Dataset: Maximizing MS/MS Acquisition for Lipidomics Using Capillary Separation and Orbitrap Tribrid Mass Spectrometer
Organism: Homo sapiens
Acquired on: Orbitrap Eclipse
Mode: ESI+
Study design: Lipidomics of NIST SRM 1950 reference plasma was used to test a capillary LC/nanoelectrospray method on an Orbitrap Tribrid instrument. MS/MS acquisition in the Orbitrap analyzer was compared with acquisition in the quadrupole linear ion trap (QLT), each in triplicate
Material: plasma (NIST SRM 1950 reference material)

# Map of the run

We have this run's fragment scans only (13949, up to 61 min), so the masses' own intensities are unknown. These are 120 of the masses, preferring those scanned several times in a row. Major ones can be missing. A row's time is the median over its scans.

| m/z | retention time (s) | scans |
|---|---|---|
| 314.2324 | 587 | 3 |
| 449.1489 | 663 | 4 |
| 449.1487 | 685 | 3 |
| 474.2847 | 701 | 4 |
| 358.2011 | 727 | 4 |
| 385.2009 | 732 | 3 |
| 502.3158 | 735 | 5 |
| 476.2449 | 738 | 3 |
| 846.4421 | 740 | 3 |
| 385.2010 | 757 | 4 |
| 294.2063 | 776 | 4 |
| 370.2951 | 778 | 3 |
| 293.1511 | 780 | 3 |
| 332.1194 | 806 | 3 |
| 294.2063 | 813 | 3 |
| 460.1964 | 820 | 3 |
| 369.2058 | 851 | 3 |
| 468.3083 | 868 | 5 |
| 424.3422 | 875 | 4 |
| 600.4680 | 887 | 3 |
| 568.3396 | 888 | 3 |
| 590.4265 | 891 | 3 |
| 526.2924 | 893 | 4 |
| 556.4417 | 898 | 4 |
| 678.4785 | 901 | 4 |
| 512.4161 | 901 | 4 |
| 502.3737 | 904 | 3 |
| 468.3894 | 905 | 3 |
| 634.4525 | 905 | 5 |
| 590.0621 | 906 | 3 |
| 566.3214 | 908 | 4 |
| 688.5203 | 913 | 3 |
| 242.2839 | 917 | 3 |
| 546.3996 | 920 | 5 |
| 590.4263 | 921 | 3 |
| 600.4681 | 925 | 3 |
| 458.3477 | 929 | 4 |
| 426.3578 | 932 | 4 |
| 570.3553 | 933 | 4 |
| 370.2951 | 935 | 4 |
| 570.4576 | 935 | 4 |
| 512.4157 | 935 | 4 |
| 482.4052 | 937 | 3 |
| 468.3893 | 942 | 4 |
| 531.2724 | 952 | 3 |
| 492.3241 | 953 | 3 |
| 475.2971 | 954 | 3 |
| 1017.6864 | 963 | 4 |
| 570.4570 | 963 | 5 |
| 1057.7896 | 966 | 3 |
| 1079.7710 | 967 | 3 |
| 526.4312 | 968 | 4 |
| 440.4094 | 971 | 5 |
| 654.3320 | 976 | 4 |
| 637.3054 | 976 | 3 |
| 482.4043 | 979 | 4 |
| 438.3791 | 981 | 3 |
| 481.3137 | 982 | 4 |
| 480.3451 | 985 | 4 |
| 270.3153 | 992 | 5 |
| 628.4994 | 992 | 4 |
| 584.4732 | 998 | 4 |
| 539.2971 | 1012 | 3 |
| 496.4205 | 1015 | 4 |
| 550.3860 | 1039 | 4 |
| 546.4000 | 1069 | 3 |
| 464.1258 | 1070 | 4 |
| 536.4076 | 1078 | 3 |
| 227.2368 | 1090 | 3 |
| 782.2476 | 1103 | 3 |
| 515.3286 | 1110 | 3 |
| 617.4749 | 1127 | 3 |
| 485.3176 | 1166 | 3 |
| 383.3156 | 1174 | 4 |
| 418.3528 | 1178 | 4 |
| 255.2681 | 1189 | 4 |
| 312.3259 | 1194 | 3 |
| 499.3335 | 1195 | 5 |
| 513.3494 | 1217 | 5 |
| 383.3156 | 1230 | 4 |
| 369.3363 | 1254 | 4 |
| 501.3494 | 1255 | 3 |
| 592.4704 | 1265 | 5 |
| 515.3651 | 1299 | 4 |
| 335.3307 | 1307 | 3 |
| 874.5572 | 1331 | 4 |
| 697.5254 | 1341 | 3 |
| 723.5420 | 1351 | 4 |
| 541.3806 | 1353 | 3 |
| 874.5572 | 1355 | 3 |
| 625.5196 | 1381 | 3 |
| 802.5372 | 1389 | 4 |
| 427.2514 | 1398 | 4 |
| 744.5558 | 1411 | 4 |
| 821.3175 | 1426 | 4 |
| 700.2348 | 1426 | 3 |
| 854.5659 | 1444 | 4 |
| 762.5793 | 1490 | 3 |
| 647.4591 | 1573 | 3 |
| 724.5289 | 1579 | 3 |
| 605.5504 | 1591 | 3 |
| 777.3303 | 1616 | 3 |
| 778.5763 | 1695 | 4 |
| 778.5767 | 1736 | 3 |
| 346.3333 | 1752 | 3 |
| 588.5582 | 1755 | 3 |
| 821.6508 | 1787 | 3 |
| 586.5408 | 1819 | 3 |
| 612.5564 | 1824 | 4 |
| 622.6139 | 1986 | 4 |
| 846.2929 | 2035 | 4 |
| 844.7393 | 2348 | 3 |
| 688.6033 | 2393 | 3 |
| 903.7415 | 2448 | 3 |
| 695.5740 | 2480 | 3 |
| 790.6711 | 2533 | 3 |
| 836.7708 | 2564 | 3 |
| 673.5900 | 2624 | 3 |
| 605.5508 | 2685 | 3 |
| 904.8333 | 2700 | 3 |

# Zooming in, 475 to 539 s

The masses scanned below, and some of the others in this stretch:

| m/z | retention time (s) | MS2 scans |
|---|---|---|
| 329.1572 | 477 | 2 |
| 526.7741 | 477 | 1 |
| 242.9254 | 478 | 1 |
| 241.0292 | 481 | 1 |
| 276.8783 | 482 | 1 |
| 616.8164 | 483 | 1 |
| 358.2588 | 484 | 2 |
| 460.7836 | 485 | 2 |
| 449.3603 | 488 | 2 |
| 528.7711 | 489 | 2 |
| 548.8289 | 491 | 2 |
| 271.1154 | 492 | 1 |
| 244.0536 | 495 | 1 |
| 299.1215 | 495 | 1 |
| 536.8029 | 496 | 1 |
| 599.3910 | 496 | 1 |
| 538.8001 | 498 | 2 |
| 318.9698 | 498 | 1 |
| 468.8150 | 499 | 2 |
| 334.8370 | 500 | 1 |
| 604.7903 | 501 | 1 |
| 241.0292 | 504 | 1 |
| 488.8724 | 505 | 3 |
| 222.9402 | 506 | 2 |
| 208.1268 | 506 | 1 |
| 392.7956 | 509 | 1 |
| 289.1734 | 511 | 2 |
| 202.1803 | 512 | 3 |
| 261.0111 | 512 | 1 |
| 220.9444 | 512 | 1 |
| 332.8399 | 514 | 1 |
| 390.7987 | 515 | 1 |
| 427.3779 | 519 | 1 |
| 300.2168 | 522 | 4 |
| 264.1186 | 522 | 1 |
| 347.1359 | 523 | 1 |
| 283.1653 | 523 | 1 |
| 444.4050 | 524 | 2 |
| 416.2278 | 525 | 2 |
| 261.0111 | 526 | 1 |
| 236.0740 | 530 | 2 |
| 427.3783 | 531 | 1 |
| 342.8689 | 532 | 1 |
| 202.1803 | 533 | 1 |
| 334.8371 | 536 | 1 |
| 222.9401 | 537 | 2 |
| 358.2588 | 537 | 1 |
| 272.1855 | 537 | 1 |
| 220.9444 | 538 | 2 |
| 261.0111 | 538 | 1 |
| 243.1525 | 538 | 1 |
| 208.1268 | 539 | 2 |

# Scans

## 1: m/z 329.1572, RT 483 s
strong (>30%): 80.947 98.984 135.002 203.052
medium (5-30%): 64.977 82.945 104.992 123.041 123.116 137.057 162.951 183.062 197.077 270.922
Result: Fragments with one fitting formula: 123.116 C9H15+.

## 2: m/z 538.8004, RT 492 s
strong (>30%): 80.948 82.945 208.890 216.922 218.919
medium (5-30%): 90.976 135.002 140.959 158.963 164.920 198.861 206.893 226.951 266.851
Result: Likely inorganic or metal-containing ion. Confidence 0.80.

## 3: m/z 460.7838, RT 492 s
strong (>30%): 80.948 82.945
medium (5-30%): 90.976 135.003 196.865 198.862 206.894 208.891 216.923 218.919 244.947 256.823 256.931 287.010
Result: Likely inorganic or metal-containing ion. Confidence 0.80.

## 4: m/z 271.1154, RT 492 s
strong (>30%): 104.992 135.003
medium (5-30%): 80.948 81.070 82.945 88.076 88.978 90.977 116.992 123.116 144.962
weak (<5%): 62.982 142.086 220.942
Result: Fragments with one fitting formula: 123.116 C9H15+, 88.076 C4H10NO+, 81.070 C6H9+.

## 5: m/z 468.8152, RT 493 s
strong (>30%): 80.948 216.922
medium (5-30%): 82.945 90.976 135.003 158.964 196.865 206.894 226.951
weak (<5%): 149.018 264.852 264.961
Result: Likely inorganic or metal-containing ion. Confidence 0.80.

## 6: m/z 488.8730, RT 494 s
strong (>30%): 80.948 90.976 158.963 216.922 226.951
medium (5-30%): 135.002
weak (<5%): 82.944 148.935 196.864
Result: Likely inorganic or metal-containing ion. Confidence 0.80.

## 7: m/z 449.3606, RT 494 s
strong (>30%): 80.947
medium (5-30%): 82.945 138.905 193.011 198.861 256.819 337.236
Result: Ion formula C26H50NaO4+; adduct and structure open. This ion alone may not settle the call. Some main peaks are unassigned, so the spectrum may be mixed.

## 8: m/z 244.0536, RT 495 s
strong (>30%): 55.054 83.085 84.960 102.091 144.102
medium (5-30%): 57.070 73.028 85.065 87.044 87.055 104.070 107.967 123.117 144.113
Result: Fragments with one fitting formula: 87.055 C3H7N2O+.

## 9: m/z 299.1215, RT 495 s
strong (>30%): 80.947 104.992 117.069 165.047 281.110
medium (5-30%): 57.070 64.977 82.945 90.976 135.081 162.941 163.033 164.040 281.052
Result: Neutral losses: H2O to 281.110. Fragments with one fitting formula: 135.081 C9H11O+, 117.069 C9H9+, 57.070 C4H9+.

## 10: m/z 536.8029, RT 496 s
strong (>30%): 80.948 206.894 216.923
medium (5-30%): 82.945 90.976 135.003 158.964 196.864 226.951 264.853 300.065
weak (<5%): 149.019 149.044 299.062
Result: Likely inorganic or metal-containing ion. Confidence 0.80.

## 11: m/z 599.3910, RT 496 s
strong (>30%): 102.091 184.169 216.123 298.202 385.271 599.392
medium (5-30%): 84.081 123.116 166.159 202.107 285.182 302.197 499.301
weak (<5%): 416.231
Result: Fragments with one fitting formula: 166.159 C11H20N+, 123.116 C9H15+, 102.091 C5H12NO+, 84.081 C5H10N+.

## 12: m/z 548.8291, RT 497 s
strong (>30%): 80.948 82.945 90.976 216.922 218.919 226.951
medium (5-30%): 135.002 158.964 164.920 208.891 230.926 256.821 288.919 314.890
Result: Likely inorganic or metal-containing ion. Confidence 0.80.

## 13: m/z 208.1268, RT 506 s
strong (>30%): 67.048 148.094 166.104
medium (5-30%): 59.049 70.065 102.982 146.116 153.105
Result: Fragments with one fitting formula: 70.065 C4H8N+.

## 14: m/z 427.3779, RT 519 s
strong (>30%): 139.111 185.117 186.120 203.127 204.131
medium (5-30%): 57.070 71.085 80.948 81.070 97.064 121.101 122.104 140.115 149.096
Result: C26H51O4+; most likely C26H50O4 as [M+H]+. No structure assigned. Confidence 0.99.
Candidates for C26H50O4 [M+H]+, with the chance of each: bis (2ethylhexyl) sebacate, CCCCC(CC)COC(=O)CCCCCCCCC(=O)OCC(CC)CCCC, p=10%; Dioctyl sebacate, CCCCCCCCOC(=O)CCCCCCCCC(=O)OCCCCCCCC, p=10%; bis(6-methylheptyl) decanedioate, CC(C)CCCCCOC(=O)CCCCCCCCC(=O)OCCCCCC(C)C, p=3%; not listed, p=77%
Peak formulas, by exact mass: 203.127 C10H19O4+; 185.117 C10H17O3+; 149.096 C10H13O+; 139.111 C9H15O+; 121.101 C9H13+; 97.064 C6H9O+; 81.070 C6H9+; 71.085 C5H11+; 57.070 C4H9+

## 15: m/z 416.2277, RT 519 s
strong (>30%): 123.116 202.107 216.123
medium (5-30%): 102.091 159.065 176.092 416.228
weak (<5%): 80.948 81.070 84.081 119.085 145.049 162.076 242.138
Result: Ion formula C20H34NO8+; adduct and structure open. Confidence 0.96.
Peak formulas, by exact mass: 416.228 C20H34NO8+ precursor; 216.123 C10H18NO4+; 202.107 C9H16NO4+; 176.092 C7H14NO4+; 159.065 C7H11O4+; 145.049 C6H9O4+; 123.116 C9H15+; 119.085 C9H11+; 102.091 C5H12NO+

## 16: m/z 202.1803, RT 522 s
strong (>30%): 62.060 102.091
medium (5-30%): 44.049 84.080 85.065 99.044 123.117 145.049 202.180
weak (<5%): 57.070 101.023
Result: [M+H]+, C11H23NO2, CC1(C)CC(O)CC(C)(C)N1CCO, 4-Hydroxy-1-(2-hydroxyethyl)-2,2,6,6-tetramethylpiperidine [level 2].
Peak formulas, by exact mass: 202.180 C11H24NO2+ precursor; 123.117 C9H15+; 102.091 C5H12NO+; 85.065 C5H9O+; 84.080 C5H10N+ tetrahydropyridinium (piperidine type); 62.060 C2H8NO+; 57.070 C4H9+; 44.049 C2H6N+

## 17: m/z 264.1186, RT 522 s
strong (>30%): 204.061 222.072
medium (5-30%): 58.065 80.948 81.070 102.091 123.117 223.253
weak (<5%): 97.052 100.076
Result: Neutral losses: C3H6 to 222.072. Fragments with one fitting formula: 102.091 C5H12NO+, 81.070 C6H9+, 58.065 C3H8N+.

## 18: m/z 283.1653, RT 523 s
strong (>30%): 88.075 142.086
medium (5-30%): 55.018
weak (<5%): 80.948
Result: Best ion formula, uncertain: C14H23N2O4+. Confidence 0.74.
Peak formulas, by exact mass: 142.086 C7H12NO2+; 88.075 C4H10NO+; 55.018 C3H3O+

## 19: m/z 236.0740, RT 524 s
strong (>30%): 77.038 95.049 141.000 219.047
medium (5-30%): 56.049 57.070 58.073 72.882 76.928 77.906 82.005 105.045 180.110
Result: [M+NH4]+ of C12H10O2S: Diphenylsulfone, O=S(=O)(c1ccccc1)c1ccccc1, or an isomer much like it. Confidence 0.95.
Candidates for C12H10O2S [M+NH4]+, with the chance of each: Diphenylsulfone, O=S(=O)(c1ccccc1)c1ccccc1, p=47%; not listed, p=53%
Peak formulas, by exact mass: 219.047 C12H11O2S+ (loss of NH3); 141.000 C6H5O2S+ (loss of C6H9N); 95.049 C6H7O+; 77.038 C6H5+; 57.070 C4H9+

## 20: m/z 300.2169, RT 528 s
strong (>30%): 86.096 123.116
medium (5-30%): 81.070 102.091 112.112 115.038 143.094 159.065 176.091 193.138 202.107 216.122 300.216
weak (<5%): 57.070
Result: Best ion formula, uncertain: C16H30NO4+. Confidence 0.78.
Peak formulas, by exact mass: 300.216 C16H30NO4+ precursor; 216.122 C10H18NO4+ (loss of C6H12); 202.107 C9H16NO4+ (loss of C7H14); 176.091 C7H14NO4+; 159.065 C7H11O4+; 123.116 C9H15+; 115.038 C5H7O3+; 112.112 C7H14N+; 102.091 C5H12NO+; 86.096 C5H12N+; 81.070 C6H9+; 57.070 C4H9+

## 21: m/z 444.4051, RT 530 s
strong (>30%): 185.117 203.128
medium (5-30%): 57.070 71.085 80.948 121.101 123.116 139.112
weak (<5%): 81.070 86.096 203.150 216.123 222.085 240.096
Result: C26H54NO4+; most likely C26H50O4 as [M+NH4]+. No structure assigned. Confidence 0.95. Likely class: Fatty Acyls.
Candidates for C26H50O4 [M+NH4]+, with the chance of each: bis (2ethylhexyl) sebacate, CCCCC(CC)COC(=O)CCCCCCCCC(=O)OCC(CC)CCCC, p=22%; Dioctyl sebacate, CCCCCCCCOC(=O)CCCCCCCCC(=O)OCCCCCCCC, p=8%; not listed, p=70%
Peak formulas, by exact mass: 203.128 C10H19O4+; 185.117 C10H17O3+; 139.112 C9H15O+; 123.116 C9H15+; 121.101 C9H13+; 71.085 C5H11+; 57.070 C4H9+

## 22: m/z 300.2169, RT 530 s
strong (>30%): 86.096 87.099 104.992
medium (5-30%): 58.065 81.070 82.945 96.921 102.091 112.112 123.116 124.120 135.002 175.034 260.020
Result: Ion formula C16H30NO4+; adduct and structure open. Confidence 0.92.
Peak formulas, by exact mass: 123.116 C9H15+; 112.112 C7H14N+; 102.091 C5H12NO+; 86.096 C5H12N+; 81.070 C6H9+; 58.065 C3H8N+

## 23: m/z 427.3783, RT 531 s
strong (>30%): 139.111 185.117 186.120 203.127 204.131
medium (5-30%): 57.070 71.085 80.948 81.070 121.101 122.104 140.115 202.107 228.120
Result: C26H51O4+; most likely C26H50O4 as [M+H]+. No structure assigned. Confidence 0.99. Likely class: Fatty Acyls.
Candidates for C26H50O4 [M+H]+, with the chance of each: bis (2ethylhexyl) sebacate, CCCCC(CC)COC(=O)CCCCCCCCC(=O)OCC(CC)CCCC, p=10%; Dioctyl sebacate, CCCCCCCCOC(=O)CCCCCCCCC(=O)OCCCCCCCC, p=10%; bis(6-methylheptyl) decanedioate, CC(C)CCCCCOC(=O)CCCCCCCCC(=O)OCCCCCC(C)C, p=3%; not listed, p=77%
Peak formulas, by exact mass: 203.127 C10H19O4+; 185.117 C10H17O3+; 139.111 C9H15O+; 121.101 C9H13+; 81.070 C6H9+; 71.085 C5H11+; 57.070 C4H9+

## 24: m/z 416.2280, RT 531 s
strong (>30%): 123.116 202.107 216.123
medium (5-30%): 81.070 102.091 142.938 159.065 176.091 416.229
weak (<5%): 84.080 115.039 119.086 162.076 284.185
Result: C20H34NO8+; most likely C20H33NO8 as [M+H]+. No structure assigned. Confidence 0.93.
Peak formulas, by exact mass: 416.229 C20H34NO8+ precursor; 284.185 C15H26NO4+; 216.123 C10H18NO4+; 202.107 C9H16NO4+; 176.091 C7H14NO4+; 162.076 C6H12NO4+; 159.065 C7H11O4+; 123.116 C9H15+; 115.039 C5H7O3+; 102.091 C5H12NO+; 81.070 C6H9+

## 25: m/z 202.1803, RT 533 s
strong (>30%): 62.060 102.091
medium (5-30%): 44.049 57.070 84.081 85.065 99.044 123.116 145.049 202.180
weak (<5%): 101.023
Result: C11H23NO2, seen as [M+H]+. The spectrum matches 4-Hydroxy-1-(2-hydroxyethyl)-2,2,6,6-tetramethylpiperidine, CC1(C)CC(O)CC(C)(C)N1CCO (MSI level 2).
Peak formulas, by exact mass: 202.180 C11H24NO2+ precursor; 123.116 C9H15+; 102.091 C5H12NO+; 85.065 C5H9O+; 84.081 C5H10N+ tetrahydropyridinium (piperidine type); 62.060 C2H8NO+; 57.070 C4H9+; 44.049 C2H6N+

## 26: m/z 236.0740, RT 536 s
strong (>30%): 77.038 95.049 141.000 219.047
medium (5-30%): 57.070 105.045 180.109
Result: [M+NH4]+ of C12H10O2S: Diphenylsulfone, O=S(=O)(c1ccccc1)c1ccccc1, or an isomer much like it. Confidence 0.96.
Candidates for C12H10O2S [M+NH4]+, with the chance of each: Diphenylsulfone, O=S(=O)(c1ccccc1)c1ccccc1, p=48%; not listed, p=52%
Peak formulas, by exact mass: 219.047 C12H11O2S+ (loss of NH3); 141.000 C6H5O2S+ (loss of C6H9N); 95.049 C6H7O+; 77.038 C6H5+; 57.070 C4H9+

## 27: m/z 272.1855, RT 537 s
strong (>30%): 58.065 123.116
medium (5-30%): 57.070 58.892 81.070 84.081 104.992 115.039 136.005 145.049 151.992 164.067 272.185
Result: C14H26NO4+; most likely C14H25NO4 as [M+H]+. No structure assigned. Confidence 0.94.
Candidates for C14H25NO4 [M+H]+, with the chance of each: COC(=O)CCC(=O)OC1CC(C)(C)NC(C)(C)C1, p=25%; CC1(C)CC(OC(=O)CCCC(=O)O)CC(C)(C)N1, p=23%; CC(CC(=O)OC1CC(C)(C)NC(C)(C)C1)C(=O)O, p=4%; not listed, p=48%
Peak formulas, by exact mass: 272.185 C14H26NO4+ precursor; 145.049 C6H9O4+; 123.116 C9H15+; 115.039 C5H7O3+; 84.081 C5H10N+; 81.070 C6H9+; 58.065 C3H8N+; 57.070 C4H9+

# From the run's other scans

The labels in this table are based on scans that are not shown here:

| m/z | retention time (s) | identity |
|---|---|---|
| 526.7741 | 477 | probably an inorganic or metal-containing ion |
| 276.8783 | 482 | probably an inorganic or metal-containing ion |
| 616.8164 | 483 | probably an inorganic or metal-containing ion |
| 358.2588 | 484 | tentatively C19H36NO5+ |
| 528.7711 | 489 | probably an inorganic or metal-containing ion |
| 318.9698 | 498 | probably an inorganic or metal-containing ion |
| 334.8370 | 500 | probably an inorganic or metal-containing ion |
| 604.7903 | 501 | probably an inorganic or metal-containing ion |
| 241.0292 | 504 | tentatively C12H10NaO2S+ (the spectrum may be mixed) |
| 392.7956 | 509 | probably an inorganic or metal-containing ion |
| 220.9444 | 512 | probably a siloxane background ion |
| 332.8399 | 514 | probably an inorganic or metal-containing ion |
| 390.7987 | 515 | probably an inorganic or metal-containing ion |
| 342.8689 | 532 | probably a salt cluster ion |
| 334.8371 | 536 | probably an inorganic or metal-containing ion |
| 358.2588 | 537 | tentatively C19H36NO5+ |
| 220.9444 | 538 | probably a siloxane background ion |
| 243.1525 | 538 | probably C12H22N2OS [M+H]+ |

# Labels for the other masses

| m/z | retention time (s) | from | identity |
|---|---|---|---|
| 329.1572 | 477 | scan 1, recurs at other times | unassigned (perhaps background, or a peak's tail) |
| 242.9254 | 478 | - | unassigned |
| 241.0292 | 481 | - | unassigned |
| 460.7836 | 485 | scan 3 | probably an inorganic or metal-containing ion |
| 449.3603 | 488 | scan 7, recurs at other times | probably C26H50NaO4+ (the spectrum may be mixed) (perhaps background, or a peak's tail) |
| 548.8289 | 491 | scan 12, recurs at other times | probably an inorganic or metal-containing ion (perhaps background, or a peak's tail) |
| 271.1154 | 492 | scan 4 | unassigned |
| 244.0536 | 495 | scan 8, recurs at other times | unassigned (perhaps background, or a peak's tail) |
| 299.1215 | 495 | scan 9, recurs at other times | unassigned (perhaps background, or a peak's tail) |
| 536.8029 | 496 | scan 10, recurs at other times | probably an inorganic or metal-containing ion (perhaps background, or a peak's tail) |
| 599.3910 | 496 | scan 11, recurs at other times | unassigned (perhaps background, or a peak's tail) |
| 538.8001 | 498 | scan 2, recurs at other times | probably an inorganic or metal-containing ion (perhaps background, or a peak's tail) |
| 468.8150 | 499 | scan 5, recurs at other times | probably an inorganic or metal-containing ion (perhaps background, or a peak's tail) |
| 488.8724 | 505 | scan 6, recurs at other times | probably an inorganic or metal-containing ion (perhaps background, or a peak's tail) |
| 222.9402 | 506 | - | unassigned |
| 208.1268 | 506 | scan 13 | unassigned |
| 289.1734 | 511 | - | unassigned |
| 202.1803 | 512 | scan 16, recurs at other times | putatively 4-Hydroxy-1-(2-hydroxyethyl)-2,2,6,6-tetramethylpiperidine, C11H23NO2 [M+H]+, usually a lab contaminant (perhaps background, or a peak's tail) |
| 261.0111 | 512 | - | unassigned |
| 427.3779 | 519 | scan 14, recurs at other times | probably C26H50O4 [M+H]+ (perhaps background, or a peak's tail) |
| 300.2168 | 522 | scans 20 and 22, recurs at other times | tentatively C16H30NO4+ (perhaps background, or a peak's tail) |
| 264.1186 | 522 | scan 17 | unassigned |
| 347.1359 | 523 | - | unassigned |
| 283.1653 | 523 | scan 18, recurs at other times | tentatively C14H23N2O4+ (perhaps background, or a peak's tail) |
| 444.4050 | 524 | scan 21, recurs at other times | probably C26H50O4 [M+NH4]+ (perhaps background, or a peak's tail) |
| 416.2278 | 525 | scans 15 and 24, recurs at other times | probably C20H33NO8 [M+H]+ (perhaps background, or a peak's tail) |
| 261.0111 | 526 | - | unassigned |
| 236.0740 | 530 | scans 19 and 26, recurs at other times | Diphenylsulfone or an isomer, C12H10O2S [M+NH4]+, usually a lab contaminant (perhaps background, or a peak's tail) |
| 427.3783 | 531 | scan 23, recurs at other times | probably C26H50O4 [M+H]+ (perhaps background, or a peak's tail) |
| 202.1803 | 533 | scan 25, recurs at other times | putatively 4-Hydroxy-1-(2-hydroxyethyl)-2,2,6,6-tetramethylpiperidine, C11H23NO2 [M+H]+, usually a lab contaminant (perhaps background, or a peak's tail) |
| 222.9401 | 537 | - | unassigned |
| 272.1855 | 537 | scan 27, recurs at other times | probably C14H25NO4 [M+H]+ (perhaps background, or a peak's tail) |
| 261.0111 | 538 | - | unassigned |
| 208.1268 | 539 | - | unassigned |